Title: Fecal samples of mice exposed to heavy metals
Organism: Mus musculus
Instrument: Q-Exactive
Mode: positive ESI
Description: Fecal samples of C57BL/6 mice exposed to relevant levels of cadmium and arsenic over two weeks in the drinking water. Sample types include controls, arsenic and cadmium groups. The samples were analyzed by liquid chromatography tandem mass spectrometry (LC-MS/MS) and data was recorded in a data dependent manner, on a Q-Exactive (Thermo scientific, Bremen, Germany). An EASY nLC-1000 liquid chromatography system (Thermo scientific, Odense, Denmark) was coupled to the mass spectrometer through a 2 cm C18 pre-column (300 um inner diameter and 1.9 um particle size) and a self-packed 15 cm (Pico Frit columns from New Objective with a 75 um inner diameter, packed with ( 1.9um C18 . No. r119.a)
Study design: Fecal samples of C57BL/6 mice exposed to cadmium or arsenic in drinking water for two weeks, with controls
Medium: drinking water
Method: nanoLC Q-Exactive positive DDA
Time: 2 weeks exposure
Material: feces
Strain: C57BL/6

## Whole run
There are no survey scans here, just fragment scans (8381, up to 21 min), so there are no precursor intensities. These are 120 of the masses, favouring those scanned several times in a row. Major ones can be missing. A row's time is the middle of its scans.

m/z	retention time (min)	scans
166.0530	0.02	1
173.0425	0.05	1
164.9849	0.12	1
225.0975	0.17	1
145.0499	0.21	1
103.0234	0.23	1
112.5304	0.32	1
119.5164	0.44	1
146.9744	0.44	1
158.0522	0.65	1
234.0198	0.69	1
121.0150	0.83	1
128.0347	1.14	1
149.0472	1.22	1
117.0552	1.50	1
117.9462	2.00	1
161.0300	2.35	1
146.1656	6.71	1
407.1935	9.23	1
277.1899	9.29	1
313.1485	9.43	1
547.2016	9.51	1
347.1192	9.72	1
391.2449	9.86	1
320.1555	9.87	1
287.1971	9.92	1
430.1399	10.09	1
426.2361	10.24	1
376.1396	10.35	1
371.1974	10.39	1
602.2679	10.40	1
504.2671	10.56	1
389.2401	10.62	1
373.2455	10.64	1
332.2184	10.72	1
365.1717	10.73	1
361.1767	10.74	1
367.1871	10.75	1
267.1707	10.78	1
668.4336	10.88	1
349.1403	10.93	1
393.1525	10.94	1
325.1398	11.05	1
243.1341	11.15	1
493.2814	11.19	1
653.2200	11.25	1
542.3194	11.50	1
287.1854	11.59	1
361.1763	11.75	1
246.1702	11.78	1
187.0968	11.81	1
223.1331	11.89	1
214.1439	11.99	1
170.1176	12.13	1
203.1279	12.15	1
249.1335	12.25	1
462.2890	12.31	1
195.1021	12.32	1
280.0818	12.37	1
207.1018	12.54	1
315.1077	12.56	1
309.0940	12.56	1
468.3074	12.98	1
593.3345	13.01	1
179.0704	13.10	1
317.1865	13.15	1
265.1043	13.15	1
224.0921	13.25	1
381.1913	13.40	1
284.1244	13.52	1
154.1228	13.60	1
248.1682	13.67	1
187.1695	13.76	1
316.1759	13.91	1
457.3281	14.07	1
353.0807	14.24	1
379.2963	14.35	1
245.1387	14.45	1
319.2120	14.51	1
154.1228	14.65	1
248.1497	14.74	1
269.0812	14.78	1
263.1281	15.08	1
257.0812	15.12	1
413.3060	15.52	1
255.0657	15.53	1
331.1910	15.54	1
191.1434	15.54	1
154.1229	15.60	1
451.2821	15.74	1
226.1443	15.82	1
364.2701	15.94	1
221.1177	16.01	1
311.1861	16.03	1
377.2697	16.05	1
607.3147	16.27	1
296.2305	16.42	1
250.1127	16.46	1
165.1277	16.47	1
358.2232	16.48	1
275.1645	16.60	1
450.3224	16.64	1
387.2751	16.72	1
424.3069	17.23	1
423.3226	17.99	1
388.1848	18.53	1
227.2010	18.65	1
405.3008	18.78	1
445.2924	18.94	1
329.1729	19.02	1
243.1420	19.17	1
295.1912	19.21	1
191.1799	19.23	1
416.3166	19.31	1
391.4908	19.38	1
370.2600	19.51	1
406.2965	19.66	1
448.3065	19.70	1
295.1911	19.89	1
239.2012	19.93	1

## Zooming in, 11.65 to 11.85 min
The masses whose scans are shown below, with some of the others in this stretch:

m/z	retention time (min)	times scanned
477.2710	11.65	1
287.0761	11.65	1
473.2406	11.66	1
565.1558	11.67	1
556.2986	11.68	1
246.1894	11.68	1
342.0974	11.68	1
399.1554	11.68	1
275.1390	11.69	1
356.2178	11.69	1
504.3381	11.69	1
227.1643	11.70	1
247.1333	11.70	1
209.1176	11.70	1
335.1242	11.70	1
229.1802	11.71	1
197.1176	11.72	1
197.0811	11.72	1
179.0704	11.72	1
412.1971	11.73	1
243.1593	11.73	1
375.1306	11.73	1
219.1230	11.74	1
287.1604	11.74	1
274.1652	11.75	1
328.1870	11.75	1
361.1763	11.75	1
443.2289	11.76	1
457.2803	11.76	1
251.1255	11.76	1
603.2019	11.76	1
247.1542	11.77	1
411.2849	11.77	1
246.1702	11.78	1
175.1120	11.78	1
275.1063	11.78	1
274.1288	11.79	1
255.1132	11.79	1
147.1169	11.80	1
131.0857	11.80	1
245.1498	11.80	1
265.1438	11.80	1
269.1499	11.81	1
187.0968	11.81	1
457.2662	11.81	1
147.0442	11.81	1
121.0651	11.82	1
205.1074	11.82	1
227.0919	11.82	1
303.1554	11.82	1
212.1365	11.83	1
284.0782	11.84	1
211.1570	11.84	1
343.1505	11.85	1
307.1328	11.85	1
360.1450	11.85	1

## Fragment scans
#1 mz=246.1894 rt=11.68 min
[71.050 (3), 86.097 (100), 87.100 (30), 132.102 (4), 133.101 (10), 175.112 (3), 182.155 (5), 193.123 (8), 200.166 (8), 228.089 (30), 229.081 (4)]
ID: By mass alone: 86.097 C5H12N+.

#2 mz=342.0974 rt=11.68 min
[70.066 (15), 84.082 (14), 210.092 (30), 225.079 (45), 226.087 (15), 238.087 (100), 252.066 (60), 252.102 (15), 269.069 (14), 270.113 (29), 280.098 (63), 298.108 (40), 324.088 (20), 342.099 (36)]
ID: Ion C18H16NO6+, likely [M+H]+ of C18H15NO6; structure open. (p = 0.91).
Annotated peaks:
342.099: C18H16NO6+ (precursor)
324.088: C18H14NO5+ (loss of H2O)
298.108: C17H16NO4+ (loss of CO2)
280.098: C17H14NO3+ (loss of CH2O3)
270.113: C16H16NO3+ (loss of C2O3)
269.069: C15H11NO4+•
252.102: C16H14NO2+ (loss of C2H2O4)
252.066: C15H10NO3+ (loss of C3H6O3)
238.087: C15H12NO2+
226.087: C14H12NO2+
225.079: C14H11NO2+•
210.092: C14H12NO+
70.066: C4H8N+

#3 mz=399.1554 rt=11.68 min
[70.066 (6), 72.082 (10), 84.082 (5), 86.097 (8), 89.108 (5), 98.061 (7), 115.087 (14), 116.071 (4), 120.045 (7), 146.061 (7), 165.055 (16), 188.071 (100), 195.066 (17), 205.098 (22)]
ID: Tentative composition C21H23N2O6+. (p = 0.64).
Annotated peaks:
205.098: C11H13N2O2+
195.066: C10H11O4+
188.071: C11H10NO2+
165.055: C9H9O3+
146.061: C9H8NO+
120.045: C7H6NO+
115.087: C5H11N2O+
98.061: C5H8NO+
89.108: C4H13N2+
86.097: C5H12N+
84.082: C5H10N+
72.082: C4H10N+
70.066: C4H8N+

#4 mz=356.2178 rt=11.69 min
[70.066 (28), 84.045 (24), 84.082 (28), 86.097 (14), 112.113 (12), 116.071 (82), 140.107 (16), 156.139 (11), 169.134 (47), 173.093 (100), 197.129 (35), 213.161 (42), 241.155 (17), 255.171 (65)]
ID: Tentative composition C17H30N3O5+. (p = 0.54).
Annotated peaks:
255.171: C13H23N2O3+
241.155: C12H21N2O3+
213.161: C11H21N2O2+
197.129: C10H17N2O2+
173.093: C7H13N2O3+
169.134: C9H17N2O+
156.139: C9H18NO+
140.107: C8H14NO+
116.071: C5H10NO2+
112.113: C7H14N+
86.097: C5H12N+
84.082: C5H10N+
84.045: C4H6NO+
70.066: C4H8N+

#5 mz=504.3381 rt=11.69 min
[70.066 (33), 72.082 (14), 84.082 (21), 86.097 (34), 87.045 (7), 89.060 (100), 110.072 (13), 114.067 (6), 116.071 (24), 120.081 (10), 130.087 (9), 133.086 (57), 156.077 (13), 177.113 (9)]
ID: Tentative composition C22H50NO11+. (p = 0.70).
Annotated peaks:
177.113: C8H17O4+
133.086: C6H13O3+
89.060: C4H9O2+
87.045: C4H7O2+

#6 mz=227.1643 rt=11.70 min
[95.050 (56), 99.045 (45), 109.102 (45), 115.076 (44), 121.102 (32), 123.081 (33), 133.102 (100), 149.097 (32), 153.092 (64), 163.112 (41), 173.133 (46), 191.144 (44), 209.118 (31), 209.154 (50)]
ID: Precursor loses H2O to 209.154, 2 H2O to 191.144, 3 H2O to 173.133. By mass alone: 123.081 C8H11O+, 121.102 C9H13+, 115.076 C6H11O2+, 109.102 C8H13+, 99.045 C5H7O2+, 95.050 C6H7O+.

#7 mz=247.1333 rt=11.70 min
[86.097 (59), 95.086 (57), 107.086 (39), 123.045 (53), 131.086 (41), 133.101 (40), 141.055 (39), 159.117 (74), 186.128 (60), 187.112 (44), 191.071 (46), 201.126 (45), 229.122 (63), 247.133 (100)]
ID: Precursor loses H2O to 229.122, C4H8 to 191.071, C2H4O2 to 187.112. By mass alone: 159.117 C12H15+, 133.101 C10H13+, 131.086 C10H11+, 123.045 C7H7O2+, 107.086 C8H11+, 95.086 C7H11+, 86.097 C5H12N+.

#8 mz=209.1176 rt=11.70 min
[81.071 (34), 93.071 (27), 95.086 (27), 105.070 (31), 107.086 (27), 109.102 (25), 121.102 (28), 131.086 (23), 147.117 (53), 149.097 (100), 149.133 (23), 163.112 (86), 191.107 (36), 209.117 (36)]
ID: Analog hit: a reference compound | CC(C(=O)O)=C1CCC2(C)CCC(=O)C(C)C2C1=O | [M+H]+ | delta -56.0262 | -C3H4O. Likely C12H16O3, observed as [M+H]+. The link is tentative.
Annotated peaks:
209.117: C12H17O3+ (precursor)
191.107: C12H15O2+ (loss of H2O)
163.112: C11H15O+ (loss of CH2O2)
149.097: C10H13O+ (loss of C2H4O2)
147.117: C11H15+ (loss of CH2O3)
131.086: C10H11+ (loss of C2H6O3)
121.102: C9H13+ (loss of C3H4O3)
107.086: C8H11+
105.070: C8H9+
95.086: C7H11+
93.071: C7H9+
81.071: C6H9+

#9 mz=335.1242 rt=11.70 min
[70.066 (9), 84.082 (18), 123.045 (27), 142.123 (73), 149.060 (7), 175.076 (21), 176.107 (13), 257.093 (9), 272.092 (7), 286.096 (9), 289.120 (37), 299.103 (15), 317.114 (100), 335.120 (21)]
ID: Tentative composition C16H19N2O6+. (p = 0.77).
Annotated peaks:
317.114: C16H17N2O5+ (loss of H2O)
299.103: C16H15N2O4+ (loss of 2 H2O)
289.120: C15H17N2O4+ (loss of CH2O2)
272.092: C15H14NO4+ (loss of CH5NO2)
257.093: C14H13N2O3+ (loss of C2H6O3)
176.107: C11H14NO+
175.076: C11H11O2+
149.060: C9H9O2+
123.045: C7H7O2+
84.082: C5H10N+
70.066: C4H8N+

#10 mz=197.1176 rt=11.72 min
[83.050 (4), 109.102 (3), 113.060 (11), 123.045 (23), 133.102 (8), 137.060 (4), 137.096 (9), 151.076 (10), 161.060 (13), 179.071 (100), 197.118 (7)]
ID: Composition C11H17O3+; not identified further. Much of the strong signal is not assigned to this ion.

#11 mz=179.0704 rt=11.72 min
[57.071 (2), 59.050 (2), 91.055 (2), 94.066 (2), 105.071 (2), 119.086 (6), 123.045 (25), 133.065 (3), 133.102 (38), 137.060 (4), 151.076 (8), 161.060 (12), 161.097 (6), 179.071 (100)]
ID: Ion C10H11O3+, likely [M+H]+ of C10H10O3; structure open. (p = 0.75).
Annotated peaks:
179.071: C10H11O3+ (precursor)
161.060: C10H9O2+ (loss of H2O)
151.076: C9H11O2+ (loss of CO)
137.060: C8H9O2+ (loss of C2H2O)
133.065: C9H9O+ (loss of CH2O2)
123.045: C7H7O2+ (loss of C3H4O)
105.071: C8H9+ (loss of C2H2O3)
91.055: C7H7+ (loss of C3H4O3)
59.050: C3H7O+

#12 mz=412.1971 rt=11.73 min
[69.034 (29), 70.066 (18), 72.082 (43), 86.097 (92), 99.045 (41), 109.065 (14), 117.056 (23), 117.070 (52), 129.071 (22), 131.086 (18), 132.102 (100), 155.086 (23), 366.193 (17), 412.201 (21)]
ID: Tentative composition C20H30NO8+. (p = 0.78).
Annotated peaks:
412.201: C20H30NO8+ (precursor)
366.193: C19H28NO6+ (loss of CH2O2)
155.086: C12H11+
132.102: C6H14NO2+
131.086: C10H11+
129.071: C10H9+
117.070: C9H9+
117.056: C5H9O3+
109.065: C7H9O+
99.045: C5H7O2+
86.097: C5H12N+
72.082: C4H10N+
70.066: C4H8N+
69.034: C4H5O+

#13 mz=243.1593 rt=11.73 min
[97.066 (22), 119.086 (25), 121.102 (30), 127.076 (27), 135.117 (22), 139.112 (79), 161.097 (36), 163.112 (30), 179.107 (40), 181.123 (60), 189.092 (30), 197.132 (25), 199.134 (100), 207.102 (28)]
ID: By mass alone: 139.112 C9H15O+, 135.117 C10H15+, 127.076 C7H11O2+, 121.102 C9H13+, 97.066 C6H9O+.

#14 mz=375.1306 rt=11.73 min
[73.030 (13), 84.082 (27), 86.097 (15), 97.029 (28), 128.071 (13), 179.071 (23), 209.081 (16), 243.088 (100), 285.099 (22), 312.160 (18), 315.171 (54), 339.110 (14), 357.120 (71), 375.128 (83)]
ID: Precursor loses 2 H2O to 339.110, C5H8O4 to 243.088. By mass alone: 128.071 C6H10NO2+, 97.029 C5H5O2+, 86.097 C5H12N+, 84.082 C5H10N+.

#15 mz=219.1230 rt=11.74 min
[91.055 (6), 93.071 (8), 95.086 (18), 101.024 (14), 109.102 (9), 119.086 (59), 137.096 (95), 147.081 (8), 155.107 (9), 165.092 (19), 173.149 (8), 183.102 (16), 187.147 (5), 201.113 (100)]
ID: [M+H]+ of C10H18O5; a weak lead is 4-hydroxydecanedioic acid, O=C(O)CCCCCC(O)CCC(=O)O or something close to it. (p = 0.68). Likely class: Hydroxy acids and derivatives.
Annotated peaks:
201.113: C10H17O4+ (loss of H2O)
183.102: C10H15O3+ (loss of 2 H2O)
165.092: C10H13O2+ (loss of 3 H2O)
155.107: C9H15O2+ (loss of CH2O2 + H2O)
147.081: C10H11O+
137.096: C9H13O+
119.086: C9H11+
109.102: C8H13+
101.024: C4H5O3+
95.086: C7H11+
93.071: C7H9+
91.055: C7H7+

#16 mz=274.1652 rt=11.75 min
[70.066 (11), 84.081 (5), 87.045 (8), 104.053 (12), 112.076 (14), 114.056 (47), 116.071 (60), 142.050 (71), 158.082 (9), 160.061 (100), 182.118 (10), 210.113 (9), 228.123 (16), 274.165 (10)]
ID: Ion C13H24NO5+, likely [M+H]+ of C13H23NO5; structure open. (p = 0.80).
Annotated peaks:
274.165: C13H24NO5+ (precursor)
210.113: C11H16NO3+
182.118: C10H16NO2+ (loss of C3H8O3)
160.061: C6H10NO4+
158.082: C7H12NO3+
142.050: C6H8NO3+
116.071: C5H10NO2+
114.056: C5H8NO2+
112.076: C6H10NO+
87.045: C4H7O2+
84.081: C5H10N+
70.066: C4H8N+

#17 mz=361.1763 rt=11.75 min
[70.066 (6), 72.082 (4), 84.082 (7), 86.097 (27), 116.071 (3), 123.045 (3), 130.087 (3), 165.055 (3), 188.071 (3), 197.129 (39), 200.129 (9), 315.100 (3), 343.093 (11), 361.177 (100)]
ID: Tentative composition C19H25N2O5+. (p = 0.59).
Annotated peaks:
361.177: C19H25N2O5+ (precursor)
200.129: C10H18NO3+
197.129: C10H17N2O2+
188.071: C11H10NO2+
165.055: C9H9O3+
130.087: C6H12NO2+
123.045: C7H7O2+
116.071: C5H10NO2+
86.097: C5H12N+
84.082: C5H10N+
72.082: C4H10N+
70.066: C4H8N+

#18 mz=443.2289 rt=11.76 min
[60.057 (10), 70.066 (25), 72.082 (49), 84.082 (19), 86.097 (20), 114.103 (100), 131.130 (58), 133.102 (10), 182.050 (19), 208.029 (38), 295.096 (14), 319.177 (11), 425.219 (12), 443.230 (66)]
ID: Ion C23H31N4O5+, likely [M+H]+ of C23H30N4O5; structure open. (p = 0.95).
Annotated peaks:
443.230: C23H31N4O5+ (precursor)
425.219: C23H29N4O4+ (loss of H2O)
319.177: C16H23N4O3+
295.096: C16H13N3O3+•
133.102: C10H13+
131.130: C5H15N4+
114.103: C5H12N3+
86.097: C5H12N+
84.082: C5H10N+
72.082: C4H10N+
70.066: C4H8N+

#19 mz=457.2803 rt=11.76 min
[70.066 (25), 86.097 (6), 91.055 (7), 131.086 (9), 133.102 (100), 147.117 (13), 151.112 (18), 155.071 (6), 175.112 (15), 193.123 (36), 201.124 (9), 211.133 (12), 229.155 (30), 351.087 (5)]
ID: By mass alone: 147.117 C11H15+, 133.102 C10H13+, 131.086 C10H11+, 91.055 C7H7+, 86.097 C5H12N+, 70.066 C4H8N+.

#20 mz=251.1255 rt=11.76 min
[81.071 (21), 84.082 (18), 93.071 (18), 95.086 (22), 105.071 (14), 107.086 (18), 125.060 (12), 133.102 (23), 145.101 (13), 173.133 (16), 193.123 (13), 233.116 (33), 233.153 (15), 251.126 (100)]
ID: Precursor loses H2O to 233.116. By mass alone: 125.060 C7H9O2+, 107.086 C8H11+, 95.086 C7H11+, 93.071 C7H9+, 84.082 C5H10N+, 81.071 C6H9+.

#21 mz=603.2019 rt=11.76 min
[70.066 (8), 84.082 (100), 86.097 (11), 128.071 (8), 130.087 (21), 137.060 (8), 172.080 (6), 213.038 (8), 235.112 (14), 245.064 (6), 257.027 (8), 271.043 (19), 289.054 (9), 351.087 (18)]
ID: By mass alone: 130.087 C6H12NO2+, 128.071 C6H10NO2+, 86.097 C5H12N+, 84.082 C5H10N+, 70.066 C4H8N+.

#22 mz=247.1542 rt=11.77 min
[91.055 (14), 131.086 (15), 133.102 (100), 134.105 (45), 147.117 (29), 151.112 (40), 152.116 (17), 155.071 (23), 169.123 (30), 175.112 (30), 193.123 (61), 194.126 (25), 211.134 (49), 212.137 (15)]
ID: Precursor loses 2 H2O to 211.134, 3 H2O to 193.123.

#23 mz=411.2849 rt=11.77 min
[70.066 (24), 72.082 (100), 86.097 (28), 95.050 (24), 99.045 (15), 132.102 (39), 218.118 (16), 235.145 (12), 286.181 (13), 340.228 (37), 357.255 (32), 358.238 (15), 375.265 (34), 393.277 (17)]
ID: Tentative formulas, best first: C22H39N2O5+ 0.57. The first would be C22H38N2O5 as [M+H]+. Assuming C22H39N2O5+: assigned ions: 393.277 C22H37N2O4+, 375.265 C22H35N2O3+, 357.255 C22H33N2O2+, 340.228 C22H30NO2+, 235.145 C13H19N2O2+, 218.118 C13H16NO2+, 132.102 C6H14NO2+, 99.045 C5H7O2+, 95.050 C6H7O+, 86.097 C5H12N+, 72.082 C4H10N+, 70.066 C4H8N+. Precursor loses 2 H2O to 375.265, 3 H2O to 357.255.

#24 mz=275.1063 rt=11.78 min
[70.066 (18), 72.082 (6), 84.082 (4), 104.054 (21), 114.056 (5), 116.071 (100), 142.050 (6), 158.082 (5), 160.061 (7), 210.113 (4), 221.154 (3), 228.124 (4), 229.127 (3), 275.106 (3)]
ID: Ion C11H19N2O4S+, likely [M+H]+ of C11H18N2O4S; structure open. (p = 0.94). Likely class: Carboxylic acids and derivatives.
Annotated peaks:
275.106: C11H19N2O4S+ (precursor)
160.061: C6H10NO4+
158.082: C7H12NO3+
142.050: C6H8NO3+
116.071: C5H10NO2+
114.056: C5H8NO2+
104.054: C4H10NS+
72.082: C4H10N+
70.066: C4H8N+
Chance of each structure for C11H18N2O4S [M+H]+:
CSCCC(NC=O)C(=O)N1CCCC1C(=O)O (in silico): 23%
none of these: 77%

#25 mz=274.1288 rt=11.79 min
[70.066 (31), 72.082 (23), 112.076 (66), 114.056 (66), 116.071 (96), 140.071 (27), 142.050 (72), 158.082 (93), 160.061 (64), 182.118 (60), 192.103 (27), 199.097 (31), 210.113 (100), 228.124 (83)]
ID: Ion C12H20NO6+, likely [M+H]+ of C12H19NO6; structure open. (p = 0.93). Likely class: Carboxylic acids and derivatives.
Annotated peaks:
228.124: C11H18NO4+ (loss of CH2O2)
210.113: C11H16NO3+ (loss of CH2O2 + H2O)
199.097: C10H15O4+ (loss of C2H5NO2)
192.103: C11H14NO2+
182.118: C10H16NO2+ (loss of C2H4O4)
160.061: C6H10NO4+
158.082: C7H12NO3+
142.050: C6H8NO3+
140.071: C7H10NO2+
116.071: C5H10NO2+
114.056: C5H8NO2+
112.076: C6H10NO+
72.082: C4H10N+
70.066: C4H8N+

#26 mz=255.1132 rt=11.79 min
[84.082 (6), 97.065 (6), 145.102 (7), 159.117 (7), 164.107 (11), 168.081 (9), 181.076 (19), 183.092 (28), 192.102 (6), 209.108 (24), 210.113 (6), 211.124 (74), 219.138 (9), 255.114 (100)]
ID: Tentative composition C15H15N2O2+. This spectrum alone may not be enough to confirm it. (p = 0.77).
Annotated peaks:
255.114: C15H15N2O2+ (precursor)
211.124: C14H15N2+ (loss of CO2)
209.108: C14H13N2+ (loss of CH2O2)
183.092: C12H11N2+ (loss of C3H4O2)
181.076: C12H9N2+ (loss of C3H6O2)
168.081: C12H10N+ (loss of C3H5NO2)
159.117: C12H15+ (loss of C3N2O2)
145.102: C11H13+
97.065: C6H9O+
84.082: C5H10N+

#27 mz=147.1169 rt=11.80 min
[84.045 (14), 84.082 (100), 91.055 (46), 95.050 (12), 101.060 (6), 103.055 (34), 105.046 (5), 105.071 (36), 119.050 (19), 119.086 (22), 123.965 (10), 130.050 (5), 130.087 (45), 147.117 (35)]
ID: Precursor loses C2H4 to 119.086, C3H6 to 105.071, C4H8 to 91.055. By mass alone: 119.086 C9H11+, 105.071 C8H9+, 103.055 C8H7+, 91.055 C7H7+.

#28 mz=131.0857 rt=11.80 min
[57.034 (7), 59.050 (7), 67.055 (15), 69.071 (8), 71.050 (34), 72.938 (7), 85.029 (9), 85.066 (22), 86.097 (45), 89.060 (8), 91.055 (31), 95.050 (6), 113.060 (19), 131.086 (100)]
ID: By mass alone: 91.055 C7H7+, 69.071 C5H9+, 67.055 C5H7+.

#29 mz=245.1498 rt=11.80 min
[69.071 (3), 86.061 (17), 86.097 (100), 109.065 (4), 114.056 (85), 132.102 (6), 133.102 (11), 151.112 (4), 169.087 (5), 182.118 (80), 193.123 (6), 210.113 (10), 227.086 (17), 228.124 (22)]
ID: Ion C11H21N2O4+, likely [M+H]+ of C11H20N2O4; structure open. (p = 0.95). Likely class: Carboxylic acids and derivatives.
Annotated peaks:
228.124: C11H18NO4+ (loss of NH3)
210.113: C11H16NO3+ (loss of H2O + NH3)
182.118: C10H16NO2+ (loss of CH5NO2)
169.087: C9H13O3+ (loss of C2H8N2O)
151.112: C10H15O+ (loss of CH6N2O3)
133.102: C10H13+
132.102: C6H14NO2+
114.056: C5H8NO2+
86.097: C5H12N+
86.061: C4H8NO+
Chance of each structure for C11H20N2O4 [M+H]+:
CC(C)CC(NC(=O)CCCC(N)=O)C(=O)O (in silico): 11%
CCC(C)C(NC(=O)CCCC(N)=O)C(=O)O (in silico): 7%
none of these: 82%

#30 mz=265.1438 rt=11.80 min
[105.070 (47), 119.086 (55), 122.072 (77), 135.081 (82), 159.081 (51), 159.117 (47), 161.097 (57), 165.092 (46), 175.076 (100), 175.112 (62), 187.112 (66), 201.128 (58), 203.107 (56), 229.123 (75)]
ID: Precursor loses 2 H2O to 229.123, CH2O2 + H2O to 201.128, C6H10O4 to 119.086. By mass alone: 159.117 C12H15+, 135.081 C9H11O+, 122.072 C6H8N3+, 119.086 C9H11+, 105.070 C8H9+.

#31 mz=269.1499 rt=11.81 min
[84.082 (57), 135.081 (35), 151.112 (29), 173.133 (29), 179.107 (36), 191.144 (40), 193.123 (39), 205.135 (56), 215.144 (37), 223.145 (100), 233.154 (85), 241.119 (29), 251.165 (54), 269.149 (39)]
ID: Ion C13H21N2O4+, likely [M+H]+ of C13H20N2O4; structure open. (p = 0.87). Likely class: Carboxylic acids and derivatives. This scan alone may not settle the call.
Annotated peaks:
269.149: C13H21N2O4+ (precursor)
241.119: C11H17N2O4+ (loss of C2H4)
223.145: C12H19N2O2+ (loss of CH2O2)
205.135: C12H17N2O+ (loss of CH2O2 + H2O)
193.123: C12H17O2+ (loss of CH4N2O2)
179.107: C11H15O2+ (loss of C2H6N2O2)
151.112: C10H15O+
135.081: C9H11O+
84.082: C5H10N+

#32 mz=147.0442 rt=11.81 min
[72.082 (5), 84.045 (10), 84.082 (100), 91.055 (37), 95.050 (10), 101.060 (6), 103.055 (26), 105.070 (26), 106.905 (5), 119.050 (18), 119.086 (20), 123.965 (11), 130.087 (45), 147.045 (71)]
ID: Precursor loses CO to 119.050, CO2 to 103.055. By mass alone: 103.055 C8H7+, 95.050 C6H7O+, 91.055 C7H7+, 84.082 C5H10N+, 84.045 C4H6NO+, 72.082 C4H10N+.

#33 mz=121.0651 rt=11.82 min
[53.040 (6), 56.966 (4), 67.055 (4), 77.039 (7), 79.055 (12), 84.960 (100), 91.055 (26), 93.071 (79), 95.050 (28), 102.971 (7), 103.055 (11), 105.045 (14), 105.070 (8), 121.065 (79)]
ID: Composition C8H9O+; not identified further. (p = 1.00).
Annotated peaks:
121.065: C8H9O+ (precursor)
103.055: C8H7+ (loss of H2O)
95.050: C6H7O+ (loss of C2H2)
93.071: C7H9+ (loss of CO)
91.055: C7H7+ (loss of CH2O)
79.055: C6H7+ (loss of C2H2O)
77.039: C6H5+ (loss of C2H4O)
53.040: C4H5+ (loss of C4H4O)

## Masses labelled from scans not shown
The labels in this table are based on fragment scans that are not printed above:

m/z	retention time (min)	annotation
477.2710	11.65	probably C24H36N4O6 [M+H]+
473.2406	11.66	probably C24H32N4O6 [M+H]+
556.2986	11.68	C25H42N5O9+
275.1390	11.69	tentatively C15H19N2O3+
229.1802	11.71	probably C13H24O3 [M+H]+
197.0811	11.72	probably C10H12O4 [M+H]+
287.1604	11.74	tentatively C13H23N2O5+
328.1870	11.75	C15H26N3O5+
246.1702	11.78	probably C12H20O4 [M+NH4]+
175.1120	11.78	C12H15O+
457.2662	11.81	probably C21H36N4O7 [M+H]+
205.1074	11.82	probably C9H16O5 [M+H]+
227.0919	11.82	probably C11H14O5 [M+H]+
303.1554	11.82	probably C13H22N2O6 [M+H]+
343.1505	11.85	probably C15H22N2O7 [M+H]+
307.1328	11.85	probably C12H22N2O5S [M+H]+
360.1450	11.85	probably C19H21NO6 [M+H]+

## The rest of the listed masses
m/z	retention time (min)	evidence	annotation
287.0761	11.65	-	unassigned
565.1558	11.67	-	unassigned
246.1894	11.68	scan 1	unassigned
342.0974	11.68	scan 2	probably C18H15NO6 [M+H]+
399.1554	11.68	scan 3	tentatively C21H23N2O6+
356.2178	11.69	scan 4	tentatively C17H30N3O5+
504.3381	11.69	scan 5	tentatively C22H50NO11+
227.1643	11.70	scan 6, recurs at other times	unassigned (perhaps background, or a peak's tail)
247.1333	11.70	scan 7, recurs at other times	unassigned (perhaps background, or a peak's tail)
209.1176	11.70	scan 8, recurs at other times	probably C12H16O3 [M+H]+ (perhaps background, or a peak's tail)
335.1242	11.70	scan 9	tentatively C16H19N2O6+
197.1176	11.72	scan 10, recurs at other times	probably C11H17O3+ (the spectrum may be mixed) (perhaps background, or a peak's tail)
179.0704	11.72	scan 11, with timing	probably [M+H-H2O]+ of the molecule that gives 197.0811 (C10H12O4)
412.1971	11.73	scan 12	tentatively C20H30NO8+
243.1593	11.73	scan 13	unassigned
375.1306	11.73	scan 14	unassigned
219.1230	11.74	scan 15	tentatively 4-hydroxydecanedioic acid or an isomer, C10H18O5 [M+H]+
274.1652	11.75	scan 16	probably C13H23NO5 [M+H]+
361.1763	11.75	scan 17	tentatively C19H25N2O5+
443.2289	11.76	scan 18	probably C23H30N4O5 [M+H]+
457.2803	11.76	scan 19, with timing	probably [2M+H]+ of the molecule that gives 246.1702 (C12H20O4)
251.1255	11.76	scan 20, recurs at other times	unassigned (perhaps background, or a peak's tail)
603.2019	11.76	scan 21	unassigned
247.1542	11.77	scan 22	unassigned
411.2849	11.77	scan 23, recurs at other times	unassigned (perhaps background, or a peak's tail)
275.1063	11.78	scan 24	probably C11H18N2O4S [M+H]+
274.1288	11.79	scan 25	probably C12H19NO6 [M+H]+
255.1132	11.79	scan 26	tentatively C15H15N2O2+
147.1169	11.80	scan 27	unassigned
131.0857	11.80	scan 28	unassigned
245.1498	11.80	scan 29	probably C11H20N2O4 [M+H]+
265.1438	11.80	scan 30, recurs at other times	unassigned (perhaps background, or a peak's tail)
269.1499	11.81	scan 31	probably C13H20N2O4 [M+H]+
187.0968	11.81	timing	probably [M+H-H2O]+ of the molecule that gives 205.1074 (C9H16O5)
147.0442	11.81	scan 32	unassigned
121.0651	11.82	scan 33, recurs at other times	C8H9O+ (perhaps background, or a peak's tail)
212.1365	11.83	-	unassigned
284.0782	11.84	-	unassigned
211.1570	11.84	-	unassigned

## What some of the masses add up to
- At 11.72 min, 2 masses probably come from one molecule, C10H12O4: 197.0811 [M+H]+ and 179.0704 [M+H-H2O]+.
- At 11.78 min, 2 masses probably come from one molecule, C12H20O4: 246.1702 [M+NH4]+ and 457.2803 [2M+H]+.
- At 11.82 min, 2 masses probably come from one molecule, C9H16O5: 205.1074 [M+H]+ and 187.0968 [M+H-H2O]+.